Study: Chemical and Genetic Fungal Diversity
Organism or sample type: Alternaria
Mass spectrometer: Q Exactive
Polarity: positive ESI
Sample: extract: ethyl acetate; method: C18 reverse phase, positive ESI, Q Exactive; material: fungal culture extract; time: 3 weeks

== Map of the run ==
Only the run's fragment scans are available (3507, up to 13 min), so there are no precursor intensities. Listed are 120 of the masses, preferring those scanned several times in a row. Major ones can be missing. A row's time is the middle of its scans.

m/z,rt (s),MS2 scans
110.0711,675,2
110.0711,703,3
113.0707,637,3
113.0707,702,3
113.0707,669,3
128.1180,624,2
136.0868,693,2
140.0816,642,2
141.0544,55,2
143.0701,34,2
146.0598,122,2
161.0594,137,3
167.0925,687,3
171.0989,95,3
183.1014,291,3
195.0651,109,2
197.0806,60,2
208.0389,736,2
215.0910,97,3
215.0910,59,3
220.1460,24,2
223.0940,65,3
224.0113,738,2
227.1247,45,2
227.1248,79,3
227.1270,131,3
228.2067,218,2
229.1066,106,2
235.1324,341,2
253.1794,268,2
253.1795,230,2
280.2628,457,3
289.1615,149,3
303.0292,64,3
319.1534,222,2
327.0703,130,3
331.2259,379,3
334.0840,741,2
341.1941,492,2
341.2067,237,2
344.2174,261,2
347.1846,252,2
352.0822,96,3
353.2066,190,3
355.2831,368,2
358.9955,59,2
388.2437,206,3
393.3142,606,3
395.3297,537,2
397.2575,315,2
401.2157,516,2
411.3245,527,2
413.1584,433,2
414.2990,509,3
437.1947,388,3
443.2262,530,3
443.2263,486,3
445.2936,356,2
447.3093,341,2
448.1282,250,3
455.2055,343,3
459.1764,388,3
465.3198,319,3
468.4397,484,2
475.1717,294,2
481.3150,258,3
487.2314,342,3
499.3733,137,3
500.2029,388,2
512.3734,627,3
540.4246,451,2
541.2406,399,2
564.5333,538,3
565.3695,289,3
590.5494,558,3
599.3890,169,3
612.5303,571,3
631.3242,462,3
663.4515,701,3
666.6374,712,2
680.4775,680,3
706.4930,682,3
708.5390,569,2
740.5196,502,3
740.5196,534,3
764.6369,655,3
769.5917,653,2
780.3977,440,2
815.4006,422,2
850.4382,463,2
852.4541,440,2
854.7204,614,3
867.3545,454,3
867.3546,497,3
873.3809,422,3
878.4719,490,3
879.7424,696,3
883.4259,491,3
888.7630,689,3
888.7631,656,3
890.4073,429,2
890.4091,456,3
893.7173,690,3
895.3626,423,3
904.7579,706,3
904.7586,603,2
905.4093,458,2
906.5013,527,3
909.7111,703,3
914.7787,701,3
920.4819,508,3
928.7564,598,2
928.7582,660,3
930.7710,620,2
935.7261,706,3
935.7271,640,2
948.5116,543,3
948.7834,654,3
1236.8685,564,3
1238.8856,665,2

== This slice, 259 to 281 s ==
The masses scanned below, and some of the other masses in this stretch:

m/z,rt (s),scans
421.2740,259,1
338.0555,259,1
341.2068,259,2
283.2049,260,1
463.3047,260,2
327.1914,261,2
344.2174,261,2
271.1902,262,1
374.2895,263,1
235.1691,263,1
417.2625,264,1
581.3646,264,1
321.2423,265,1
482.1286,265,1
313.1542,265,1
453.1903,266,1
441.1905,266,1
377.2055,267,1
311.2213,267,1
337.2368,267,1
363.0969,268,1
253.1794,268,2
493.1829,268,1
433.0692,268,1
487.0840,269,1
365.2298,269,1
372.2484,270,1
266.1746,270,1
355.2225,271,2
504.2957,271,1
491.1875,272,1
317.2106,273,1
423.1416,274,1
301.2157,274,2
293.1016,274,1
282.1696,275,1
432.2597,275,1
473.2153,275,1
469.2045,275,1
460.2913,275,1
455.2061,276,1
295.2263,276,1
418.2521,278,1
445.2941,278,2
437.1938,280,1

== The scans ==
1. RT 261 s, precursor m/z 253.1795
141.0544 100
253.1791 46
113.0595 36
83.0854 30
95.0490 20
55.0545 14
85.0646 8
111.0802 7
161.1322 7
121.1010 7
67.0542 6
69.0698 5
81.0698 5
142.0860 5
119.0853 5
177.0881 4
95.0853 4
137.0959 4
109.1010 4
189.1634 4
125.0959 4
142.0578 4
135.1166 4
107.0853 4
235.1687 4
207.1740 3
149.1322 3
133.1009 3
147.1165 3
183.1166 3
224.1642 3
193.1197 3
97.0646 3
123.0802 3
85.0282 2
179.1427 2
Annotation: Ion formula C15H25O3+; adduct and structure open. (p = 1.00).
Assigned peaks:
253.1791 C15H25O3+ (precursor)
189.1634 C14H21+
161.1322 C12H17+
141.0544 C7H9O3+
137.0959 C9H13O+
125.0959 C8H13O+
121.1010 C9H13+
119.0853 C9H11+
113.0595 C6H9O2+
111.0802 C7H11O+
109.1010 C8H13+
95.0853 C7H11+
95.0490 C6H7O+
85.0646 C5H9O+
83.0854 C6H11+
81.0698 C6H9+
69.0698 C5H9+
67.0542 C5H7+
55.0545 C4H7+

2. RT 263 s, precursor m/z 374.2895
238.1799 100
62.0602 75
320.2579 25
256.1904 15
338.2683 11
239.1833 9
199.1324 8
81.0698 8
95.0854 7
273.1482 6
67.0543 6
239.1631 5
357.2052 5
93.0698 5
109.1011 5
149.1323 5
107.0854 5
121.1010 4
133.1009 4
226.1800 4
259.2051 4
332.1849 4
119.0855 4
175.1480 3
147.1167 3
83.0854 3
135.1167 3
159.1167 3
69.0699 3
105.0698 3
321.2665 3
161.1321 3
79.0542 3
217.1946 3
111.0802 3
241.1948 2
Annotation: Ion C20H40NO5+, likely [M+H]+ of C20H39NO5; structure open. (p = 0.97). Class: Organonitrogen compounds.
Assigned peaks:
338.2683 C20H36NO3+
320.2579 C20H34NO2+
256.1904 C14H26NO3+
199.1324 C11H19O3+
149.1323 C11H17+
133.1009 C10H13+
121.1010 C9H13+
109.1011 C8H13+
107.0854 C8H11+
95.0854 C7H11+
93.0698 C7H9+
81.0698 C6H9+
67.0543 C5H7+
62.0602 C2H8NO+

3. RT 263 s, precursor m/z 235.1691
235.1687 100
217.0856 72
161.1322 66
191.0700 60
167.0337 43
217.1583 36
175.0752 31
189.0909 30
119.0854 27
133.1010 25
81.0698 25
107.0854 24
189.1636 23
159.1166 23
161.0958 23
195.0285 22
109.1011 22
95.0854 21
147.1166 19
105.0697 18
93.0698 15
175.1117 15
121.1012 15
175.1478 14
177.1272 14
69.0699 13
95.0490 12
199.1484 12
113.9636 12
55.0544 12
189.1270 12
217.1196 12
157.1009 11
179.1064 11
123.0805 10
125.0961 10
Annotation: Ion formula C15H23O2+; adduct and structure open. (p = 1.00).
Assigned peaks:
235.1687 C15H23O2+ (precursor)
217.1583 C15H21O+
199.1484 C15H19+
189.1636 C14H21+
189.1270 C13H17O+
179.1064 C11H15O2+
177.1272 C12H17O+
175.1478 C13H19+
175.1117 C12H15O+
161.1322 C12H17+
161.0958 C11H13O+
159.1166 C12H15+
157.1009 C12H13+
147.1166 C11H15+
133.1010 C10H13+
125.0961 C8H13O+
123.0805 C8H11O+
121.1012 C9H13+
119.0854 C9H11+
109.1011 C8H13+
107.0854 C8H11+
105.0697 C8H9+
95.0854 C7H11+
95.0490 C6H7O+
93.0698 C7H9+
81.0698 C6H9+
69.0699 C5H9+
55.0544 C4H7+

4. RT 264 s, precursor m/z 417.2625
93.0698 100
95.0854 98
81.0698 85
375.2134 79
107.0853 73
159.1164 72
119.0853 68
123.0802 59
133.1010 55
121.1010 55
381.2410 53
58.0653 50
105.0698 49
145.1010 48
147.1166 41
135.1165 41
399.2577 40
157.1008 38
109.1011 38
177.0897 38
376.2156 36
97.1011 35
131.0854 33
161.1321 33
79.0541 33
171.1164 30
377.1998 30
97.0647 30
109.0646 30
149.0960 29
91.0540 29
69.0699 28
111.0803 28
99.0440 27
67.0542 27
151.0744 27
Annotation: Ion C25H37O5+, likely [M+H]+ of C25H36O5; structure open. (p = 0.75).
Assigned peaks:
381.2410 C25H33O3+
177.0897 C11H13O2+
171.1164 C13H15+
161.1321 C12H17+
159.1164 C12H15+
157.1008 C12H13+
151.0744 C9H11O2+
149.0960 C10H13O+
147.1166 C11H15+
145.1010 C11H13+
135.1165 C10H15+
133.1010 C10H13+
131.0854 C10H11+
123.0802 C8H11O+
121.1010 C9H13+
119.0853 C9H11+
111.0803 C7H11O+
109.1011 C8H13+
109.0646 C7H9O+
107.0853 C8H11+
105.0698 C8H9+
99.0440 C5H7O2+
97.1011 C7H13+
97.0647 C6H9O+
95.0854 C7H11+
93.0698 C7H9+
91.0540 C7H7+
81.0698 C6H9+
79.0541 C6H7+
69.0699 C5H9+
67.0542 C5H7+

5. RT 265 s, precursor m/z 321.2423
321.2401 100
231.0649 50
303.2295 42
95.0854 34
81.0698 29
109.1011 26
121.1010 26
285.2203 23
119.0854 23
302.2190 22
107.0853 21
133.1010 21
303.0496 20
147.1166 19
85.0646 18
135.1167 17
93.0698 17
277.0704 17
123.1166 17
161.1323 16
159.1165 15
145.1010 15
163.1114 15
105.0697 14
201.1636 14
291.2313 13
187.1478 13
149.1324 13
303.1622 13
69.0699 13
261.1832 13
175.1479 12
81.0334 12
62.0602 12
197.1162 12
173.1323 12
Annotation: Ion C20H33O3+, likely [M+H]+ of C20H32O3; structure open. (p = 0.84).
Assigned peaks:
321.2401 C20H33O3+ (precursor)
291.2313 C19H31O2+
285.2203 C20H29O+
201.1636 C15H21+
197.1162 C11H17O3+
187.1478 C14H19+
175.1479 C13H19+
173.1323 C13H17+
163.1114 C11H15O+
161.1323 C12H17+
159.1165 C12H15+
149.1324 C11H17+
147.1166 C11H15+
145.1010 C11H13+
135.1167 C10H15+
133.1010 C10H13+
123.1166 C9H15+
121.1010 C9H13+
119.0854 C9H11+
109.1011 C8H13+
107.0853 C8H11+
105.0697 C8H9+
95.0854 C7H11+
93.0698 C7H9+
85.0646 C5H9O+
81.0698 C6H9+
81.0334 C5H5O+
69.0699 C5H9+

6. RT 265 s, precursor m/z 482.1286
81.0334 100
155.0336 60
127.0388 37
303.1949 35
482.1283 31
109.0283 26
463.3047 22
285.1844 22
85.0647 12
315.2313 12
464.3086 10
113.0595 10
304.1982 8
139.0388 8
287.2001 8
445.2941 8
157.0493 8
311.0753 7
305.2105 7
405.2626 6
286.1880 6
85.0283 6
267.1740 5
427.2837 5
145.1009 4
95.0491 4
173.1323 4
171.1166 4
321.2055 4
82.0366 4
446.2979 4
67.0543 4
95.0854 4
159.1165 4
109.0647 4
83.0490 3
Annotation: Ion formula probably C21H24NO12+. (p = 0.53).
Chance of each structure for C21H20O12 [M+NH4]+:
9% O=C(OC1CC(O)(C(=O)O)CC(OC(=O)c2ccc(O)c(O)c2)C1O)c1ccc(O)c(O)c1
6% O=C(OC1CC(O)(C(=O)O)CC(O)C1OC(=O)c1ccc(O)c(O)c1)c1ccc(O)c(O)c1
85% other
Assigned peaks:
482.1283 C21H24NO12+ (precursor)
311.0753 C14H15O8+
173.1323 C13H17+
157.0493 C7H9O4+
155.0336 C7H7O4+
145.1009 C11H13+
139.0388 C7H7O3+
127.0388 C6H7O3+
113.0595 C6H9O2+
109.0283 C6H5O2+
95.0491 C6H7O+
85.0647 C5H9O+
85.0283 C4H5O2+
81.0334 C5H5O+

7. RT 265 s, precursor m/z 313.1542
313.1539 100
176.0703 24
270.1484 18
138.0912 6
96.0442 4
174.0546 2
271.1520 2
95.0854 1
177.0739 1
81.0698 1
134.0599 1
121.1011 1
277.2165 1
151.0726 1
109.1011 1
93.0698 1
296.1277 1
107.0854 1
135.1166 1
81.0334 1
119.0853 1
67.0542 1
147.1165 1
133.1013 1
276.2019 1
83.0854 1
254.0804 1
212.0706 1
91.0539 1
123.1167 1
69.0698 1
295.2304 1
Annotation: Ion C18H21N2O3+, likely [M+H]+ of C18H20N2O3; structure open. (p = 0.85).
Assigned peaks:
313.1539 C18H21N2O3+ (precursor)
270.1484 C17H20NO2+
176.0703 C10H10NO2+
174.0546 C10H8NO2+
138.0912 C8H12NO+
134.0599 C8H8NO+
121.1011 C9H13+
96.0442 C5H6NO+
95.0854 C7H11+
81.0698 C6H9+

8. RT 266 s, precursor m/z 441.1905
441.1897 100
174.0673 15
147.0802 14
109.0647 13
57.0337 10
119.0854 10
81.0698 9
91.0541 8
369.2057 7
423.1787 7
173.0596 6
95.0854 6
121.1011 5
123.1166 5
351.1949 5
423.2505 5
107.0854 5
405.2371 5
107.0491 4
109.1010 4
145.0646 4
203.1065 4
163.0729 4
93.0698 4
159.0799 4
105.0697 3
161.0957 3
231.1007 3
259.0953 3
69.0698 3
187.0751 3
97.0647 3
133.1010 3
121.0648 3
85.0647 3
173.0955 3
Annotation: Ion formula C25H29O7+; adduct and structure open. (p = 0.98).
Assigned peaks:
441.1897 C25H29O7+ (precursor)
423.1787 C25H27O6+
369.2057 C23H29O4+
351.1949 C23H27O3+
259.0953 C15H15O4+
231.1007 C14H15O3+
203.1065 C13H15O2+
187.0751 C12H11O2+
174.0673 C11H10O2+•
173.0955 C12H13O+
173.0596 C11H9O2+
161.0957 C11H13O+
159.0799 C11H11O+
147.0802 C10H11O+
145.0646 C10H9O+
133.1010 C10H13+
123.1166 C9H15+
121.1011 C9H13+
121.0648 C8H9O+
119.0854 C9H11+
109.1010 C8H13+
109.0647 C7H9O+
107.0854 C8H11+
107.0491 C7H7O+
105.0697 C8H9+
97.0647 C6H9O+
95.0854 C7H11+
93.0698 C7H9+
91.0541 C7H7+
85.0647 C5H9O+
81.0698 C6H9+
69.0698 C5H9+
57.0337 C3H5O+

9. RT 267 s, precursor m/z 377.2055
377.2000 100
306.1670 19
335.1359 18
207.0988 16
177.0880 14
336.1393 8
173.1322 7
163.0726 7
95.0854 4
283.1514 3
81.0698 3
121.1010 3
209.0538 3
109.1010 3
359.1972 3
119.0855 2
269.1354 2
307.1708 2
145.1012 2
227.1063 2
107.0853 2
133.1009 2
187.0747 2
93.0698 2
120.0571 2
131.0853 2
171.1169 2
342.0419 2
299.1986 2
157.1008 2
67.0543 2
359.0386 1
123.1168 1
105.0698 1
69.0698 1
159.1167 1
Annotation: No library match. Formula: undetermined. Small ions: 173.1322 C13H17+, 171.1169 C13H15+, 159.1167 C12H15+, 157.1008 C12H13+, 145.1012 C11H13+, 133.1009 C10H13+, 131.0853 C10H11+, 123.1168 C9H15+, 121.1010 C9H13+, 119.0855 C9H11+, 109.1010 C8H13+, 107.0853 C8H11+, 105.0698 C8H9+, 95.0854 C7H11+, 93.0698 C7H9+, 81.0698 C6H9+, 69.0698 C5H9+, 67.0543 C5H7+.

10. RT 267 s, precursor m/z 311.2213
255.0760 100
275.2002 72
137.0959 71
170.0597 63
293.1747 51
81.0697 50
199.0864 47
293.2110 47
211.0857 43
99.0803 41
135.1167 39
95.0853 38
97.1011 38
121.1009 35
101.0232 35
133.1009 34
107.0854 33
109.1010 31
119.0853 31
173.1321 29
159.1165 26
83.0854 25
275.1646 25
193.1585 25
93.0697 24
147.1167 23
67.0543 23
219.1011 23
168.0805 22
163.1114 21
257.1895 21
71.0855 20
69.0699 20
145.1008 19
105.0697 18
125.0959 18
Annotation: Ion formula C18H31O4+; adduct and structure open. (p = 1.00).
Assigned peaks:
293.2110 C18H29O3+
275.2002 C18H27O2+
257.1895 C18H25O+
193.1585 C13H21O+
163.1114 C11H15O+
159.1165 C12H15+
147.1167 C11H15+
145.1008 C11H13+
137.0959 C9H13O+
135.1167 C10H15+
133.1009 C10H13+
125.0959 C8H13O+
121.1009 C9H13+
119.0853 C9H11+
109.1010 C8H13+
107.0854 C8H11+
105.0697 C8H9+
101.0232 C4H5O3+
99.0803 C6H11O+
97.1011 C7H13+
95.0853 C7H11+
93.0697 C7H9+
83.0854 C6H11+
81.0697 C6H9+
71.0855 C5H11+
69.0699 C5H9+
67.0543 C5H7+

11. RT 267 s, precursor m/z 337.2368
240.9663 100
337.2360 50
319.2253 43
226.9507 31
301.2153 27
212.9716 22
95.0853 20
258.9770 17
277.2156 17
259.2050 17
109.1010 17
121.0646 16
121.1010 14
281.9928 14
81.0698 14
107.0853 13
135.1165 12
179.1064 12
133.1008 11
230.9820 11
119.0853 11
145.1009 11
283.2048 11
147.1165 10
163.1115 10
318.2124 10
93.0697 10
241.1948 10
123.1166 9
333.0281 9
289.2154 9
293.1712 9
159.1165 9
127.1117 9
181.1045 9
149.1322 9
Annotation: Ion formula C20H33O4+; adduct and structure open. A better scan would help confirm this. (p = 0.98).
Assigned peaks:
337.2360 C20H33O4+ (precursor)
319.2253 C20H31O3+
301.2153 C20H29O2+
289.2154 C19H29O2+
283.2048 C20H27O+
277.2156 C18H29O2+
259.2050 C18H27O+
241.1948 C18H25+
179.1064 C11H15O2+
163.1115 C11H15O+
159.1165 C12H15+
149.1322 C11H17+
147.1165 C11H15+
145.1009 C11H13+
135.1165 C10H15+
133.1008 C10H13+
127.1117 C8H15O+
123.1166 C9H15+
121.1010 C9H13+
121.0646 C8H9O+
119.0853 C9H11+
109.1010 C8H13+
107.0853 C8H11+
95.0853 C7H11+
93.0697 C7H9+
81.0698 C6H9+

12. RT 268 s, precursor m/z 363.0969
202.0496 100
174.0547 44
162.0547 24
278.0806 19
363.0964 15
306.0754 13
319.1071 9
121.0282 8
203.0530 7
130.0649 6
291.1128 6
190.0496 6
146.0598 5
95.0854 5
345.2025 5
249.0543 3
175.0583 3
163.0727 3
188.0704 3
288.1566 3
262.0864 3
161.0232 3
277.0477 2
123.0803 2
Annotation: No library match. Formula candidates: C20H15N2O5+ 0.72. Top candidate: [M+H]+ of C20H14N2O5. Assuming C20H15N2O5+: assigned ions: 319.1071 C19H15N2O3+, 306.0754 C18H12NO4+, 291.1128 C18H15N2O2+, 278.0806 C17H12NO3+, 202.0496 C11H8NO3+, 190.0496 C10H8NO3+, 174.0547 C10H8NO2+, 162.0547 C9H8NO2+, 146.0598 C9H8NO+, 130.0649 C9H8N+, 121.0282 C7H5O2+.

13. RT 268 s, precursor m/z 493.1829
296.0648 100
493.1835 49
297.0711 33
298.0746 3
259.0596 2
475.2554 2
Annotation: Ion C26H30NaO8+, likely [M+Na]+ of C26H30O8; structure open. This ion alone may not settle the call. (p = 0.83).
Assigned peaks:
493.1835 C26H30NaO8+ (precursor)
296.0648 C15H13NaO5+•

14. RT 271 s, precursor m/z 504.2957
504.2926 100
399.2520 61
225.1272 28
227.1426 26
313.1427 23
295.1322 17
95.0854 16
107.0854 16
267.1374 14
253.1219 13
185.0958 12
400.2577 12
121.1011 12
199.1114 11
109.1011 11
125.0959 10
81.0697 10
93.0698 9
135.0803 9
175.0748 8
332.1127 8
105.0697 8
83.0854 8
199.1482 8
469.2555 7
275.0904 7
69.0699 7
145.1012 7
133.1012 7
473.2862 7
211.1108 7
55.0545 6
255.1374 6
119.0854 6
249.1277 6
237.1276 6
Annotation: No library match. Formula candidates: C28H42NO7+ 0.15. Small ions: 145.1012 C11H13+, 135.0803 C9H11O+, 133.1012 C10H13+, 125.0959 C8H13O+, 121.1011 C9H13+, 119.0854 C9H11+, 109.1011 C8H13+, 107.0854 C8H11+, 105.0697 C8H9+, 95.0854 C7H11+, 93.0698 C7H9+, 83.0854 C6H11+, 81.0697 C6H9+, 69.0699 C5H9+, 55.0545 C4H7+.

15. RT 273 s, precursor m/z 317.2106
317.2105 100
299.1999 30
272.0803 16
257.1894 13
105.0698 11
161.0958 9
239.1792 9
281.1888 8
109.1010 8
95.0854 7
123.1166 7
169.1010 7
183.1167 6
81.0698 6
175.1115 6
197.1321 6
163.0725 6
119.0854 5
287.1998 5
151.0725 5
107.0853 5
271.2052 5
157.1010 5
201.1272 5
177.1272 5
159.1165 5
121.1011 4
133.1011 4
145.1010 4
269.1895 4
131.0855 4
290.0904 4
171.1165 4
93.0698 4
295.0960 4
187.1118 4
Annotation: Ion formula C20H29O3+; adduct and structure open. (p = 1.00).
Assigned peaks:
317.2105 C20H29O3+ (precursor)
299.1999 C20H27O2+
287.1998 C19H27O2+
281.1888 C20H25O+
271.2052 C19H27O+
269.1895 C19H25O+
257.1894 C18H25O+
239.1792 C18H23+
201.1272 C14H17O+
197.1321 C15H17+
187.1118 C13H15O+
183.1167 C14H15+
177.1272 C12H17O+
175.1115 C12H15O+
171.1165 C13H15+
169.1010 C13H13+
161.0958 C11H13O+
159.1165 C12H15+
157.1010 C12H13+
145.1010 C11H13+
133.1011 C10H13+
131.0855 C10H11+
123.1166 C9H15+
121.1011 C9H13+
119.0854 C9H11+
109.1010 C8H13+
107.0853 C8H11+
105.0698 C8H9+
95.0854 C7H11+
93.0698 C7H9+
81.0698 C6H9+

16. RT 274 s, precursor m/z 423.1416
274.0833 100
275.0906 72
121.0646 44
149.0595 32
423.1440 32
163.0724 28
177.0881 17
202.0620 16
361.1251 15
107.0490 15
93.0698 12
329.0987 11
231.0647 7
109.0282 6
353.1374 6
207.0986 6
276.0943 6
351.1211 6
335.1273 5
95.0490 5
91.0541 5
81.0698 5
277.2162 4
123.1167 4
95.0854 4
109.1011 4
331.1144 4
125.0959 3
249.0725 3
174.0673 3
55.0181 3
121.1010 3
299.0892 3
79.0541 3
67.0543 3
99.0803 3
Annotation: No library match. Formula candidates: C22H24NaO7+ 0.12. Small ions: 121.0646 C8H9O+, 109.0282 C6H5O2+, 107.0490 C7H7O+, 95.0490 C6H7O+, 93.0698 C7H9+.

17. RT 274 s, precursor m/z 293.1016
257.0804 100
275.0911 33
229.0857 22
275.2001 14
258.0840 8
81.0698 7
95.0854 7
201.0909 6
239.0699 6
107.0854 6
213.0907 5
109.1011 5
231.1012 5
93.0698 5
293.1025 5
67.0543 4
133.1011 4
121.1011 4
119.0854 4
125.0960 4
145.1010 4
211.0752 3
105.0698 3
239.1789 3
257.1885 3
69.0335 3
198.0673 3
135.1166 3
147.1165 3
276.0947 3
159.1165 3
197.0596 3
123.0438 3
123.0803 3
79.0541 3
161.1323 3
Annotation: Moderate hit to Altenuene, COc1cc(O)c2c(c1)C1=CC(O)C(O)CC1(C)OC2=O; C15H16O6 as [M+H]+. The formula is firmer than the structure.
Assigned peaks:
293.1025 C15H17O6+ (precursor)
275.0911 C15H15O5+
257.0804 C15H13O4+
239.0699 C15H11O3+
231.1012 C14H15O3+
229.0857 C14H13O3+
213.0907 C14H13O2+
211.0752 C14H11O2+
201.0909 C13H13O2+
69.0335 C4H5O+

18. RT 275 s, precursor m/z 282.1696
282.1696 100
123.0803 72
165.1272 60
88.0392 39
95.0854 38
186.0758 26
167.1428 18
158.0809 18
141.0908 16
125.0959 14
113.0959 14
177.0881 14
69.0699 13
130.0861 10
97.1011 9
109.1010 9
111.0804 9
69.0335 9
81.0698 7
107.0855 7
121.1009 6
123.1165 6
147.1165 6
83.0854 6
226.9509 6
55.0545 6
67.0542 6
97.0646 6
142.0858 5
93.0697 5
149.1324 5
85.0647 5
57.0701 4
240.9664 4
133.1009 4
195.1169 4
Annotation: Ion formula C15H24NO4+; adduct and structure open. (p = 0.99).
Assigned peaks:
282.1696 C15H24NO4+ (precursor)
186.0758 C8H12NO4+
167.1428 C11H19O+
165.1272 C11H17O+
158.0809 C7H12NO3+
149.1324 C11H17+
147.1165 C11H15+
142.0858 C7H12NO2+
141.0908 C8H13O2+
133.1009 C10H13+
130.0861 C6H12NO2+
125.0959 C8H13O+
123.1165 C9H15+
123.0803 C8H11O+
121.1009 C9H13+
113.0959 C7H13O+
111.0804 C7H11O+
109.1010 C8H13+
107.0855 C8H11+
97.1011 C7H13+
97.0646 C6H9O+
95.0854 C7H11+
93.0697 C7H9+
88.0392 C3H6NO2+
85.0647 C5H9O+
83.0854 C6H11+
81.0698 C6H9+
69.0699 C5H9+
69.0335 C4H5O+
67.0542 C5H7+
57.0701 C4H9+
55.0545 C4H7+

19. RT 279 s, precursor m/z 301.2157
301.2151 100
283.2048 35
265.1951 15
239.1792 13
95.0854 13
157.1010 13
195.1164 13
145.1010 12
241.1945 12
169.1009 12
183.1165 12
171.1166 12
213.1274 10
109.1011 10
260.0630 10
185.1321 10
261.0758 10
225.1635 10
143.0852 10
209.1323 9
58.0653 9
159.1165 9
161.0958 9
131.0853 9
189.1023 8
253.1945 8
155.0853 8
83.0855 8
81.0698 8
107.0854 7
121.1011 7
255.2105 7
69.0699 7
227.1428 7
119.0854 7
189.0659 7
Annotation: Ion formula C20H29O2+; adduct and structure open. (p = 1.00).
Assigned peaks:
301.2151 C20H29O2+ (precursor)
283.2048 C20H27O+
265.1951 C20H25+
255.2105 C19H27+
253.1945 C19H25+
241.1945 C18H25+
239.1792 C18H23+
227.1428 C16H19O+
225.1635 C17H21+
213.1274 C15H17O+
185.1321 C14H17+
183.1165 C14H15+
171.1166 C13H15+
169.1009 C13H13+
161.0958 C11H13O+
159.1165 C12H15+
157.1010 C12H13+
155.0853 C12H11+
145.1010 C11H13+
143.0852 C11H11+
131.0853 C10H11+
121.1011 C9H13+
119.0854 C9H11+
109.1011 C8H13+
107.0854 C8H11+
95.0854 C7H11+
83.0855 C6H11+
81.0698 C6H9+
69.0699 C5H9+

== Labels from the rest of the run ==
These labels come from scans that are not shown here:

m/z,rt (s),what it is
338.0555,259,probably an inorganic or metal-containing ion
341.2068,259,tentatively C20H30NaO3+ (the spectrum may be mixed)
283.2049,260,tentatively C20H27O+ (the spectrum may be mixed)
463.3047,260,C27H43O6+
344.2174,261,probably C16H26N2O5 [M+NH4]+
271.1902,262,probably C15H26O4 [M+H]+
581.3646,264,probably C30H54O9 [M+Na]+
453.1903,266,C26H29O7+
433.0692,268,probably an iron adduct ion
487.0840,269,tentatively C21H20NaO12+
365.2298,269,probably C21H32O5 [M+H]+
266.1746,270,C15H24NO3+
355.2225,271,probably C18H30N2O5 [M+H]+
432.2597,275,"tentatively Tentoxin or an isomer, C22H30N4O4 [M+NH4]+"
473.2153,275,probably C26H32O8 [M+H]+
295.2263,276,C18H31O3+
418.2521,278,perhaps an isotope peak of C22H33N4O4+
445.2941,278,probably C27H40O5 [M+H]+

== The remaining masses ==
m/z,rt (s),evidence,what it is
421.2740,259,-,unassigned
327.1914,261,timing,probably [M+H]+ of the molecule that gives 344.2174 (C16H26N2O5)
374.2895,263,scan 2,probably C20H39NO5 [M+H]+
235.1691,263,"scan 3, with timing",probably [M+H-2H2O]+ of the molecule that gives 271.1902 (C15H26O4)
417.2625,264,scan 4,probably C25H36O5 [M+H]+
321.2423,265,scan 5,probably C20H32O3 [M+H]+
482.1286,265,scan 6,tentatively C21H24NO12+
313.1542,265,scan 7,probably C18H20N2O3 [M+H]+
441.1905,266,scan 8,C25H29O7+
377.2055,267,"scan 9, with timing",probably [M+Na]+ of the molecule that gives 355.2225 (C18H30N2O5)
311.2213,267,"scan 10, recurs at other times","C18H31O4+ (perhaps background, or a peak's tail)"
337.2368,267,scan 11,probably C20H33O4+
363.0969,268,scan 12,unassigned
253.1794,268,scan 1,C15H25O3+
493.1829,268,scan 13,probably C26H30O8 [M+Na]+
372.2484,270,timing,probably [M+NH4]+ of the molecule that gives 355.2225 (C18H30N2O5)
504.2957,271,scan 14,unassigned
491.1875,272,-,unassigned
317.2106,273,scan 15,C20H29O3+
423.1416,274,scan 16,unassigned
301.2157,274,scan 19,C20H29O2+
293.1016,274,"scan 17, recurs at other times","tentatively Altenuene or an isomer, C15H16O6 [M+H]+ (perhaps background, or a peak's tail)"
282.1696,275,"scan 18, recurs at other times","C15H24NO4+ (perhaps background, or a peak's tail)"
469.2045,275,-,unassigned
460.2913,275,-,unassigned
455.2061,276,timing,probably [M+H-H2O]+ of the molecule that gives 473.2153 (C26H32O8)
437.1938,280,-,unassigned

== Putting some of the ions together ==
- At 261 s, 2 masses probably come from one molecule, C16H26N2O5: 344.2174 [M+NH4]+ and 327.1914 [M+H]+.
- At 262 s, 2 masses probably come from one molecule, C15H26O4: 271.1902 [M+H]+ and 235.1691 [M+H-2H2O]+.
- At 271 s, 3 masses probably come from one molecule, C18H30N2O5: 355.2225 [M+H]+, 377.2055 [M+Na]+ and 372.2484 [M+NH4]+.
- At 275 s, 2 masses probably come from one molecule, C26H32O8: 473.2153 [M+H]+ and 455.2061 [M+H-H2O]+.